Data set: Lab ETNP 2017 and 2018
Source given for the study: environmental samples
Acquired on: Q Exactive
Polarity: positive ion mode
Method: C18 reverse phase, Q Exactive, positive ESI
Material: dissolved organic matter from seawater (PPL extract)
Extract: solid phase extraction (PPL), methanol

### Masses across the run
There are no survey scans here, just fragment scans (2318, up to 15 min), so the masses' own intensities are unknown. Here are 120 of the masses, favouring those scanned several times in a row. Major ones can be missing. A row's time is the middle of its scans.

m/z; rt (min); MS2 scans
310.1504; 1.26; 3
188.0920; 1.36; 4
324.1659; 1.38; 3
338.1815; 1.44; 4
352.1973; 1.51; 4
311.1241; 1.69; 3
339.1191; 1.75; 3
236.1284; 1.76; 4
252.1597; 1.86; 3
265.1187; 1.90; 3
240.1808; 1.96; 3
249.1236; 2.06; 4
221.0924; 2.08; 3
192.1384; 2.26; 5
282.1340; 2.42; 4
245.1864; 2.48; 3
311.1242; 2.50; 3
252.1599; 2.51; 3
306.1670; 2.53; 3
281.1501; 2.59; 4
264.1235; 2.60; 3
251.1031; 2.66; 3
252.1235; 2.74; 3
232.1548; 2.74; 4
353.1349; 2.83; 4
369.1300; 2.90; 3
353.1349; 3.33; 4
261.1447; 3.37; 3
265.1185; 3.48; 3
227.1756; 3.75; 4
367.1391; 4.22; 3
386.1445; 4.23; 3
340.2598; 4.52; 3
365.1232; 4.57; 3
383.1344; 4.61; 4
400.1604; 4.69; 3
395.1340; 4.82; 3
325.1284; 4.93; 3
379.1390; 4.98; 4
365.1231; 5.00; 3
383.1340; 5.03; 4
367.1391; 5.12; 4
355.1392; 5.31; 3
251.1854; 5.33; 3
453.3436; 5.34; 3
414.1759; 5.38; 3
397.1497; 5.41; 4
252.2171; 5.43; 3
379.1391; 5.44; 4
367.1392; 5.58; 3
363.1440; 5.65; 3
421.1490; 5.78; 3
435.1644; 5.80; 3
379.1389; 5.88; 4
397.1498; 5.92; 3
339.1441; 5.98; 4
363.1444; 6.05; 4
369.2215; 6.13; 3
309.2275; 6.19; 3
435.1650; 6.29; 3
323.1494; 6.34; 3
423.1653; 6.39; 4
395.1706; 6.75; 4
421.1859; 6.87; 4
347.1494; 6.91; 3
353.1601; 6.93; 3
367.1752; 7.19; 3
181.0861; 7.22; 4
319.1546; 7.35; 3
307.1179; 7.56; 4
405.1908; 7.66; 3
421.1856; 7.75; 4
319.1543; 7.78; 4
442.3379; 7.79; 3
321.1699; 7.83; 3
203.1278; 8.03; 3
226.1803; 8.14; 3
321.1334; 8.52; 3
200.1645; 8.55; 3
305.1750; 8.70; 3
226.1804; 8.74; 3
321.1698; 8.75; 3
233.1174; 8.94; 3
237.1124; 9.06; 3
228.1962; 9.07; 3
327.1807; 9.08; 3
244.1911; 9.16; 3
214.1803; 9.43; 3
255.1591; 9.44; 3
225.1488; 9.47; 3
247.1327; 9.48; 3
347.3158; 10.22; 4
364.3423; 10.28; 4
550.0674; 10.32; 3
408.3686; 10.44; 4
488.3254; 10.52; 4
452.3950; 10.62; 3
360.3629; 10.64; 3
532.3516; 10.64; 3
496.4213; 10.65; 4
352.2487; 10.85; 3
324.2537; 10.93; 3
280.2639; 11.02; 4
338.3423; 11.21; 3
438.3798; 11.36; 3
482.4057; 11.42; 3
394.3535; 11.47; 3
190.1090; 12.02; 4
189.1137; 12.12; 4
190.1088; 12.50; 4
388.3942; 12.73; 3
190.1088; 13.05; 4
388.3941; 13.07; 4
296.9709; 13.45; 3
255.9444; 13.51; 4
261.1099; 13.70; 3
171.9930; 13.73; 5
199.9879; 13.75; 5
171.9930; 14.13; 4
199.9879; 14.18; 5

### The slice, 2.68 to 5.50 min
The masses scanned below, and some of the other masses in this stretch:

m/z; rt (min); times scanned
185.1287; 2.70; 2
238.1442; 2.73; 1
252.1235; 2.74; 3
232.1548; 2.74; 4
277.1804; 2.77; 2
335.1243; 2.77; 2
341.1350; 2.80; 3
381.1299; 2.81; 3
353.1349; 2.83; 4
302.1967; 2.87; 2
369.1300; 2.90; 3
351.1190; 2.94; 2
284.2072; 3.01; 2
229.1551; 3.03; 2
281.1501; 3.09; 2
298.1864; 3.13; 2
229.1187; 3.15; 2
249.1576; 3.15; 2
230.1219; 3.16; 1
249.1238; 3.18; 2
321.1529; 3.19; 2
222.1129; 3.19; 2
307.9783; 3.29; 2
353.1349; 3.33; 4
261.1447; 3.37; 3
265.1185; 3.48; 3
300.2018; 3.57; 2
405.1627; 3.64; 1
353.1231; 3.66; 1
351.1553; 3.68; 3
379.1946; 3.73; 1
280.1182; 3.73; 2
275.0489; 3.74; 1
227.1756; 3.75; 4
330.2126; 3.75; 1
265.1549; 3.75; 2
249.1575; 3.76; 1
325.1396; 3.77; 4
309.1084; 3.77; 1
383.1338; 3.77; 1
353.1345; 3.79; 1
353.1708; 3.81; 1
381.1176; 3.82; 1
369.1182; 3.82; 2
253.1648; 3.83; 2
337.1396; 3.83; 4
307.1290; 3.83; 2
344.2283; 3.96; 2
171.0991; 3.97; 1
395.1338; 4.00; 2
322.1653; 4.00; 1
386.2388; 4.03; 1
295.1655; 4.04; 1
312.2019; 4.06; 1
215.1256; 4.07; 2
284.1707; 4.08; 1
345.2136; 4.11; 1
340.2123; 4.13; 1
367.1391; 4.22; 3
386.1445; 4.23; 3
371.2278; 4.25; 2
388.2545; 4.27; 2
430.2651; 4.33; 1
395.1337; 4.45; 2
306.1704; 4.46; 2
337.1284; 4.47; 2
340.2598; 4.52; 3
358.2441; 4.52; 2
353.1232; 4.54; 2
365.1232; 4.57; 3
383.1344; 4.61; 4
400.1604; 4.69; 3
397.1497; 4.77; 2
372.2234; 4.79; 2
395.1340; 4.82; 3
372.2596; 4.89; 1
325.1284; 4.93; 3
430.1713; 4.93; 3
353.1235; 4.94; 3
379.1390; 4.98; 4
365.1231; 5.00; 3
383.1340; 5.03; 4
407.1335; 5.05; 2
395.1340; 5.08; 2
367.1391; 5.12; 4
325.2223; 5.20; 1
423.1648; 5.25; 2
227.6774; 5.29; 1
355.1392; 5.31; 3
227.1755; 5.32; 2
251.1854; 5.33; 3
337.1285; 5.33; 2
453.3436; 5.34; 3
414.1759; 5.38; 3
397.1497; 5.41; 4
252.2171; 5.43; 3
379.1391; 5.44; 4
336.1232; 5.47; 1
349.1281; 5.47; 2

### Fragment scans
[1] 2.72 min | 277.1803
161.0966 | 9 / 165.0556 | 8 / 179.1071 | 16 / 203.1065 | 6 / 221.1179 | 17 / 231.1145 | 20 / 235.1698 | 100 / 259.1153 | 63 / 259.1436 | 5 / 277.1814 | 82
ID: C17H25O3+; most likely C17H24O3 as [M+H]+. No structure assigned.
Fragment ions:
- 161.0966 C11H13O+
- 165.0556 C9H9O3+
- 179.1071 C11H15O2+
- 203.1065 C13H15O2+
- 221.1179 C13H17O3+
- 235.1698 C15H23O2+
- 277.1814 precursor

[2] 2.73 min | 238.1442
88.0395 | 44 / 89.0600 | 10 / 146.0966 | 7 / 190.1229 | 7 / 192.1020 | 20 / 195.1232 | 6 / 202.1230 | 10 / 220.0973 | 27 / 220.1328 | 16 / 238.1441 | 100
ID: C13H20NO3+; most likely C13H19NO3 as [M+H]+. No structure assigned.
Fragment ions:
- 88.0395 C3H6NO2+
- 146.0966 C10H12N+
- 190.1229 C12H16NO+
- 192.1020 C11H14NO2+
- 202.1230 C13H16NO+
- 220.1328 C13H18NO2+
- 238.1441 precursor

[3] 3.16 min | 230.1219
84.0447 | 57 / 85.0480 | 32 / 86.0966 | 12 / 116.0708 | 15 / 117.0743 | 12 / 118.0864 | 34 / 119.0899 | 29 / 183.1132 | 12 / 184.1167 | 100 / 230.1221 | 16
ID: Composition C10H17N2O4+; not identified further. What was isolated is the M+1 isotope of that ion.

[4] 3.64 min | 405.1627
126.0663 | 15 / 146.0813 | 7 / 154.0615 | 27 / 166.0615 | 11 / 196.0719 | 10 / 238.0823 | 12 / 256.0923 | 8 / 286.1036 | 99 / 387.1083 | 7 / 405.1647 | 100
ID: Small ions: 154.0615 C6H8N3O2+, 146.0813 C6H12NO3+, 126.0663 C5H8N3O+. Formula candidates: C15H25N4O9+, score 0.09.

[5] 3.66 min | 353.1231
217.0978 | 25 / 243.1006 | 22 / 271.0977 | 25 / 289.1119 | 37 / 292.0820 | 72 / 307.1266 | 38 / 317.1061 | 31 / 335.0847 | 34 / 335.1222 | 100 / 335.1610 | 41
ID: Ion formula probably C17H21O8+.

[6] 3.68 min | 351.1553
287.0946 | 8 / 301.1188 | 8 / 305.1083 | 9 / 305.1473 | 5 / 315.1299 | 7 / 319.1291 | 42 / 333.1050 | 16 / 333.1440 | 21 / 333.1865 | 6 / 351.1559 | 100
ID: Ion formula probably C17H23N2O6+.
Fragment ions:
- 301.1188 C16H17N2O4+
- 319.1291 C16H19N2O5+
- 333.1440 C17H21N2O5+
- 351.1559 precursor

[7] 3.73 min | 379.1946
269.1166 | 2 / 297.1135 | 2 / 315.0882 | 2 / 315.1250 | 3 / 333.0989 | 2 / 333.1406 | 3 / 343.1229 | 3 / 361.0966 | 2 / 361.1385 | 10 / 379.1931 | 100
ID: Not annotated.

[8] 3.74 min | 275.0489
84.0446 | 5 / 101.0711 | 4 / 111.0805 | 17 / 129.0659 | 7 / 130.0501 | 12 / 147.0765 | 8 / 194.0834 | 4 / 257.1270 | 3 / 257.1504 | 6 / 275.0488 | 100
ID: Composition C13H11N2O3S+; not identified further.

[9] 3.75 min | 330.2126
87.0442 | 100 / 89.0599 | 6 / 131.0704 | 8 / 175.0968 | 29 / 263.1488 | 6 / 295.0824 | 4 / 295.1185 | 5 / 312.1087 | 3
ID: Ion formula probably C13H32NO8+. This ion alone may not settle the call.
Fragment ions:
- 87.0442 C4H7O2+
- 89.0599 C4H9O2+
- 131.0704 C6H11O3+
- 175.0968 C8H15O4+
- 263.1488 C12H23O6+

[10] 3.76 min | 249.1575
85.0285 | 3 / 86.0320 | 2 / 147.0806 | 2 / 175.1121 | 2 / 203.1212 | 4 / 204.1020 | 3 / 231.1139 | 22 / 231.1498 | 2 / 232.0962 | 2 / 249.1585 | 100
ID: Ion formula probably C12H22N2NaO2+. This ion alone may not settle the call.

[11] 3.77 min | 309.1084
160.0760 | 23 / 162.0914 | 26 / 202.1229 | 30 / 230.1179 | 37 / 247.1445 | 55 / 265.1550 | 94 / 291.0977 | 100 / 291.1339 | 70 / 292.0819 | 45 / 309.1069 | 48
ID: Ion formula probably C14H17N2O6+.

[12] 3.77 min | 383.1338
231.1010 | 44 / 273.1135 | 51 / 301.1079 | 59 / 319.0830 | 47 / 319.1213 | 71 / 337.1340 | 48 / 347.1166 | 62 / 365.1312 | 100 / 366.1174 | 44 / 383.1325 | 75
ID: C18H23O9+; most likely C18H22O9 as [M+H]+. No structure assigned.
Fragment ions:
- 231.1010 C14H15O3+
- 301.1079 C17H17O5+
- 383.1325 precursor

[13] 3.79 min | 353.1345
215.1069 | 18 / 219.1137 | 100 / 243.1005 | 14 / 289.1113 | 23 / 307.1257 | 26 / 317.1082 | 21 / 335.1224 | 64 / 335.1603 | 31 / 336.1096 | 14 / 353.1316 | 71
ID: Ion formula probably C16H21N2O7+.

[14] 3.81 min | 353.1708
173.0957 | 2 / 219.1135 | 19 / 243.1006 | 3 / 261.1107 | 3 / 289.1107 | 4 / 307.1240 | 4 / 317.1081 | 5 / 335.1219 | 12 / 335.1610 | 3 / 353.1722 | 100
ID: Losses from the precursor: H2O to 335.1610.

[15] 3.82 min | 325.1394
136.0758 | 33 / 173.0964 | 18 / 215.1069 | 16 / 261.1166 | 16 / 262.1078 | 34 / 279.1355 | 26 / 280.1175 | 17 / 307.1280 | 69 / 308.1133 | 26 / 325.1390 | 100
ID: Composition C15H21N2O6+; not identified further.
Fragment ions:
- 136.0758 C8H10NO+
- 173.0964 C12H13O+
- 215.1069 C14H15O2+
- 262.1078 C14H16NO4+
- 280.1175 C14H18NO5+
- 308.1133 C15H18NO6+
- 325.1390 precursor

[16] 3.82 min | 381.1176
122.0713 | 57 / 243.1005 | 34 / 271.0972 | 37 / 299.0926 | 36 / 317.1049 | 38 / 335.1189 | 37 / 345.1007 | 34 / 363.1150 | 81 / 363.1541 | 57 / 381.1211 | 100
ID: Small ions: 122.0713 C6H8N3+.

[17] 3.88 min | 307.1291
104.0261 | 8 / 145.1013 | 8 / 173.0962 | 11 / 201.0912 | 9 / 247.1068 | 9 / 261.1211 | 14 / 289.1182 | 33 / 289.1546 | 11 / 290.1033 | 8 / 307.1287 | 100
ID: Ion formula probably C15H19N2O5+.
Fragment ions:
- 104.0261 C7H4O+•
- 145.1013 C11H13+
- 173.0962 C12H13O+
- 201.0912 C13H13O2+
- 289.1182 C15H17N2O4+
- 290.1033 C15H16NO5+
- 307.1287 precursor

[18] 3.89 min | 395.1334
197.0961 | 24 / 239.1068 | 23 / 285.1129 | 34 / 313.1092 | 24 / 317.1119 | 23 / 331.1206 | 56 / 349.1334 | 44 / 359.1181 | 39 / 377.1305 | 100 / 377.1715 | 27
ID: Unassigned.

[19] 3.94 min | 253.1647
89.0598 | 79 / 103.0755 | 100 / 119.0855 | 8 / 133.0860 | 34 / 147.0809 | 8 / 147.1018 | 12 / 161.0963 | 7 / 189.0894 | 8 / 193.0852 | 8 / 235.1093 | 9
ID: Formula candidates: C11H25O6+, score 0.66. The first would be C11H24O6 as [M+H]+. Assuming C11H25O6+: assigned ions: 147.1018 C7H15O3+, 133.0860 C6H13O3+, 119.0855 C9H11+, 103.0755 C5H11O2+, 89.0598 C4H9O2+.

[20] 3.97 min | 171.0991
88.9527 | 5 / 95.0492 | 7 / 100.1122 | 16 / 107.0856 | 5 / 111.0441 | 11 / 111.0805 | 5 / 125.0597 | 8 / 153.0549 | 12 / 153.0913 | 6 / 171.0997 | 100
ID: Small ions: 125.0597 C7H9O2+, 111.0441 C6H7O2+, 95.0492 C6H7O+.

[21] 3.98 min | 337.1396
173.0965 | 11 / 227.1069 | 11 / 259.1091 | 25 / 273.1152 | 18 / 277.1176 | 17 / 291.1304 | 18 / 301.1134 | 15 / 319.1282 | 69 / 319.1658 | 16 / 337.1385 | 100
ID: Ion formula probably C16H21N2O6+.
Fragment ions:
- 173.0965 C12H13O+
- 227.1069 C15H15O2+
- 259.1091 C14H15N2O3+
- 319.1282 C16H19N2O5+
- 337.1385 precursor

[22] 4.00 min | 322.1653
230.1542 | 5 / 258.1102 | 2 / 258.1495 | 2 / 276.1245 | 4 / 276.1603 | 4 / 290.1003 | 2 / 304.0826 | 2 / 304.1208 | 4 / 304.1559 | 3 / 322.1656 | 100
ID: C17H24NO5+; most likely C17H23NO5 as [M+H]+. No structure assigned.

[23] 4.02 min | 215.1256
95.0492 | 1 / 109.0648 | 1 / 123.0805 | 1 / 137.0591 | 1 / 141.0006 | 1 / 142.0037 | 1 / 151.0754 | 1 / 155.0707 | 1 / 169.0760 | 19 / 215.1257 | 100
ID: Composition C9H20NaO4+; not identified further. This ion alone may not settle the call.

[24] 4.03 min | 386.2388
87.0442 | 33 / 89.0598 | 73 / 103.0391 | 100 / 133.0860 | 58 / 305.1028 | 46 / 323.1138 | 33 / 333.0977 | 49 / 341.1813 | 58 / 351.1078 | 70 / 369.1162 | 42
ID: Composition C16H36NO9+; not identified further. This scan alone may not settle the call. Some main peaks are unassigned, so the spectrum may be mixed.

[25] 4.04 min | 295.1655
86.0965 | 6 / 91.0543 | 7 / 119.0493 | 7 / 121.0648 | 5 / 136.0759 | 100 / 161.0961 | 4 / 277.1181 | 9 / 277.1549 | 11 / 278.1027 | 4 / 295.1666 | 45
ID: [M+H]+ of C15H22N2O4; a weak lead is H-Tyr-Leu-OH, CC(C)CC(NC(=O)C(N)Cc1ccc(O)cc1)C(=O)O or something close to it. Class: Carboxylic acids and derivatives.
Fragment ions:
- 86.0965 C5H12N+
- 91.0543 C7H7+
- 119.0493 C8H7O+
- 121.0648 C8H9O+
- 136.0759 C8H10NO+
- 277.1549 C15H21N2O3+
- 295.1666 precursor

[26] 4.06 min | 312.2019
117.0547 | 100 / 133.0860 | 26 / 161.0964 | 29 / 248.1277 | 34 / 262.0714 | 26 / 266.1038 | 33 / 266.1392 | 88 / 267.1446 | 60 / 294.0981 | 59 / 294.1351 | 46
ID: C13H30NO7+; most likely C13H26O7 as [M+NH4]+. No structure assigned.

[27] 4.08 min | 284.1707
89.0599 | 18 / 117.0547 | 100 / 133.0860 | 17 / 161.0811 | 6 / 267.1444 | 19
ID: Tentatively COC(=O)COCCOCCOCCOCCO (C11H22O7, [M+NH4]+). Class: Carboxylic acids and derivatives.
Chance of each structure for C11H22O7 [M+NH4]+:
- COC(=O)COCCOCCOCCOCCO, p=69%
- not listed, p=31%
Fragment ions:
- 89.0599 C4H9O2+
- 117.0547 C5H9O3+
- 133.0860 C6H13O3+
- 267.1444 C11H23O7+

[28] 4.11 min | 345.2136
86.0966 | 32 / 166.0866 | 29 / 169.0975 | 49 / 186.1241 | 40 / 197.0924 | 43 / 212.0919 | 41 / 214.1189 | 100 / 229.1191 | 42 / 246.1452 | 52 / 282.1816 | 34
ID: [M+H]+ of C15H28N4O5; a weak lead is Ile-Asn-Val, CCC(C)C(N)C(=O)NC(CC(N)=O)C(=O)NC(C(=O)O)C(C)C or something close to it. Class: Polypeptides.
Fragment ions:
- 86.0966 C5H12N+
- 166.0866 C9H12NO2+
- 169.0975 C8H13N2O2+
- 186.1241 C8H16N3O2+
- 197.0924 C9H13N2O3+
- 212.0919 C10H14NO4+
- 214.1189 C9H16N3O3+
- 229.1191 C10H17N2O4+
- 246.1452 C10H20N3O4+
- 282.1816 C14H24N3O3+

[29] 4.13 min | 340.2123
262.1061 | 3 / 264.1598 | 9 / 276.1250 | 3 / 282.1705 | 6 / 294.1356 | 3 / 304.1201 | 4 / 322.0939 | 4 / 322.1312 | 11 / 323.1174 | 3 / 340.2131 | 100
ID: Ion formula probably C18H30NO5+. This ion alone may not settle the call.

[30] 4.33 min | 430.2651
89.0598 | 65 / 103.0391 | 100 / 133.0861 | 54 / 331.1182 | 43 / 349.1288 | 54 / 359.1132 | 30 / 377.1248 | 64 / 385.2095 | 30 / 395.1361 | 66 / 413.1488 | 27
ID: C18H40NO10+; most likely C18H36O10 as [M+NH4]+. No structure assigned. Some main peaks are unassigned, so the spectrum may be mixed.

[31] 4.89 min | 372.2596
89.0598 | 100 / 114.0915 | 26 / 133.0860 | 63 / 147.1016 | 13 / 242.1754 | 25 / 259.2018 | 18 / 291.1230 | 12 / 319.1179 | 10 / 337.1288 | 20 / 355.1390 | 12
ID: Ion formula probably C16H38NO8+.
Fragment ions:
- 89.0598 C4H9O2+
- 114.0915 C6H12NO+
- 133.0860 C6H13O3+
- 147.1016 C7H15O3+
- 242.1754 C13H24NO3+

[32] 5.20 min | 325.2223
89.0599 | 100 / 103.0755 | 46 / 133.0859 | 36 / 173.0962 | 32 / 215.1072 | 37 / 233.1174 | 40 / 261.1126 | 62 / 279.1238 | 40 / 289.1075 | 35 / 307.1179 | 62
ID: C15H33O7+; most likely C15H32O7 as [M+H]+. No structure assigned.

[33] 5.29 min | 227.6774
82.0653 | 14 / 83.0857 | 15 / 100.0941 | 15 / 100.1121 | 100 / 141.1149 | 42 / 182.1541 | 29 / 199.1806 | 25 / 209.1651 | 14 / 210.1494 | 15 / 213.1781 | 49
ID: Unknown.

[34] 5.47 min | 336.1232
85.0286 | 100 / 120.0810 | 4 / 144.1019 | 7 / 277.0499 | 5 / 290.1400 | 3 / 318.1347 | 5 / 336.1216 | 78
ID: Formula candidates: C20H18NO4+, score 0.72. Assuming C20H18NO4+: fragments: 277.0499 C17H9O4+, 85.0286 C4H5O2+.

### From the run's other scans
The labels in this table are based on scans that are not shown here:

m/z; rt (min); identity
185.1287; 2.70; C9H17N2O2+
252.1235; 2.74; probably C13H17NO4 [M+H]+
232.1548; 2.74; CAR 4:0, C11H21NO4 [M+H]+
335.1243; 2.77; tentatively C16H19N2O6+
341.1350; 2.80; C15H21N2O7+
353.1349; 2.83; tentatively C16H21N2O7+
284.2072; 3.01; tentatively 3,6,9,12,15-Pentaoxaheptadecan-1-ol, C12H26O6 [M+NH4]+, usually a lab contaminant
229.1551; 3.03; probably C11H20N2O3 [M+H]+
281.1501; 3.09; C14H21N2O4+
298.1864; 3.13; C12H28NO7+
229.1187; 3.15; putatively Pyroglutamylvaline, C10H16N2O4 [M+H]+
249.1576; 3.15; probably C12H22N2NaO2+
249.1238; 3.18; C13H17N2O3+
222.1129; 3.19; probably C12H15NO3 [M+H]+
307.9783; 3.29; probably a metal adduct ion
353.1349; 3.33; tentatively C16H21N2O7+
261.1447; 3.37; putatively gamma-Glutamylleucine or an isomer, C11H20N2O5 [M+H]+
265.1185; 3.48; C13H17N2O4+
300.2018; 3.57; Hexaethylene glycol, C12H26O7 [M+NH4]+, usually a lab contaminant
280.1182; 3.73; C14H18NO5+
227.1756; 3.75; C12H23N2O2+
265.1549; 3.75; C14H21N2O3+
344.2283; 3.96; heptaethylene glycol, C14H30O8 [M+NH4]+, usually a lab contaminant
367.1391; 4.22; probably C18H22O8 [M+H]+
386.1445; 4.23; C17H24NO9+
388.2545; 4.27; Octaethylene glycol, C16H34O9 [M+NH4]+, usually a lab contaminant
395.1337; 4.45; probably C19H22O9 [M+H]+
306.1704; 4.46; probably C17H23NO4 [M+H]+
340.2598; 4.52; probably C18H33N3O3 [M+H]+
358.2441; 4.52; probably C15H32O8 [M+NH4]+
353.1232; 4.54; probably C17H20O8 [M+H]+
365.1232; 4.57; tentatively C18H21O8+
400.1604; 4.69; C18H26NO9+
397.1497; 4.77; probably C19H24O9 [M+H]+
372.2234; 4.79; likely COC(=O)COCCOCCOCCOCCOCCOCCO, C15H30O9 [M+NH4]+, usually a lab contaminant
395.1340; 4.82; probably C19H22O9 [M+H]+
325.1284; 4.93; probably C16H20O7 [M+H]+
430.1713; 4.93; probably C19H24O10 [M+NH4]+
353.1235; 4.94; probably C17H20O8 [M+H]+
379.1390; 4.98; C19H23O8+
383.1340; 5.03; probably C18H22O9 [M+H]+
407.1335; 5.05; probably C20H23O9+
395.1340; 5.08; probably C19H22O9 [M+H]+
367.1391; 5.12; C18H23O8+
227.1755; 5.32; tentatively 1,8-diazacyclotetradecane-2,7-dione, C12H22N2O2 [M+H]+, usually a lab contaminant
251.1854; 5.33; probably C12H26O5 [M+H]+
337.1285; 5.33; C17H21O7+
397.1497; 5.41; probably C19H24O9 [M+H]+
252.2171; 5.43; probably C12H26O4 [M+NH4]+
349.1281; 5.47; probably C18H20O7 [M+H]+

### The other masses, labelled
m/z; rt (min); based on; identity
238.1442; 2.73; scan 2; probably C13H19NO3 [M+H]+
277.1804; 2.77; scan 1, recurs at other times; probably C17H24O3 [M+H]+ (perhaps background, or a peak's tail)
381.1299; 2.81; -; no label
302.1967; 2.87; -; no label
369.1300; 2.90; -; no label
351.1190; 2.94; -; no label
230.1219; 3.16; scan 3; perhaps an isotope peak of C10H17N2O4+
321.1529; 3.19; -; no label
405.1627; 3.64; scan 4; no label
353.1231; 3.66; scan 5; tentatively C17H21O8+
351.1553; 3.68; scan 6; tentatively C17H23N2O6+
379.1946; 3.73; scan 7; no label
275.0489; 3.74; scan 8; probably C13H11N2O3S+
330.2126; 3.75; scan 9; tentatively C13H32NO8+
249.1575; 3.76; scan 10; tentatively C12H22N2NaO2+
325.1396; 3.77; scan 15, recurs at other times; C15H21N2O6+ (perhaps background, or a peak's tail)
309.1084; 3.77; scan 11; tentatively C14H17N2O6+
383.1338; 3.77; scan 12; probably C18H22O9 [M+H]+
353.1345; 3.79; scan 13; tentatively C16H21N2O7+
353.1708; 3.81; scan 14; no label
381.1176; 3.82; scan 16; no label
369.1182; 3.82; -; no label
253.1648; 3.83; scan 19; no label
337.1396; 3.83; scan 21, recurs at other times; tentatively C16H21N2O6+ (perhaps background, or a peak's tail)
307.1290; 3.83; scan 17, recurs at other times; tentatively C15H19N2O5+ (perhaps background, or a peak's tail)
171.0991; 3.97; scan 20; no label
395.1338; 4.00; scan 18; no label
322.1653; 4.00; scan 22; probably C17H23NO5 [M+H]+
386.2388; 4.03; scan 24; probably C16H36NO9+ (the spectrum may be mixed)
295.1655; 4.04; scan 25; tentatively H-Tyr-Leu-OH or an isomer, C15H22N2O4 [M+H]+
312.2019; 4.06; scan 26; probably C13H26O7 [M+NH4]+
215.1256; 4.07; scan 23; probably C9H20NaO4+
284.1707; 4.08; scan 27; tentatively COC(=O)COCCOCCOCCOCCO, C11H22O7 [M+NH4]+, usually a lab contaminant
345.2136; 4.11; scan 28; tentatively Ile-Asn-Val or an isomer, C15H28N4O5 [M+H]+
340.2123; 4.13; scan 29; tentatively C18H30NO5+
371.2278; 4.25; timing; probably [M+H]+ of the molecule that gives 388.2545 (Octaethylene glycol), usually a lab contaminant
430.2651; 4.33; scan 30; probably C18H36O10 [M+NH4]+ (the spectrum may be mixed)
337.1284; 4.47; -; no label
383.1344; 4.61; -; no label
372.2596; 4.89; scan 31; tentatively C16H38NO8+
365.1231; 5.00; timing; probably [M+H-H2O]+ of the molecule that gives 383.1340 (C18H22O9)
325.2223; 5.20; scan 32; probably C15H32O7 [M+H]+
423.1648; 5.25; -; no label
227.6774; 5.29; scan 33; no label
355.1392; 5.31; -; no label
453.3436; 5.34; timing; probably [2M+H]+ of the molecule that gives 227.1755 (tentatively 1,8-diazacyclotetradecane-2,7-dione), usually a lab contaminant
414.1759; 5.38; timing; probably [M+NH4]+ of the molecule that gives 397.1497 (C19H24O9)
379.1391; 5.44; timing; probably [M+H-H2O]+ of the molecule that gives 397.1497 (C19H24O9)
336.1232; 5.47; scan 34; no label

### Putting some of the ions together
- At 4.27 min, 2 masses probably come from one molecule, Octaethylene glycol (C16H34O9), usually a lab contaminant: 388.2545 [M+NH4]+ and 371.2278 [M+H]+.
- At 5.03 min, 2 masses probably come from one molecule, C18H22O9: 383.1340 [M+H]+ and 365.1231 [M+H-H2O]+.
- At 5.32 min, 2 masses probably come from one molecule, tentatively 1,8-diazacyclotetradecane-2,7-dione (C12H22N2O2), usually a lab contaminant: 227.1755 [M+H]+ and 453.3436 [2M+H]+.
- At 5.41 min, 3 masses probably come from one molecule, C19H24O9: 397.1497 [M+H]+, 414.1759 [M+NH4]+ and 379.1391 [M+H-H2O]+.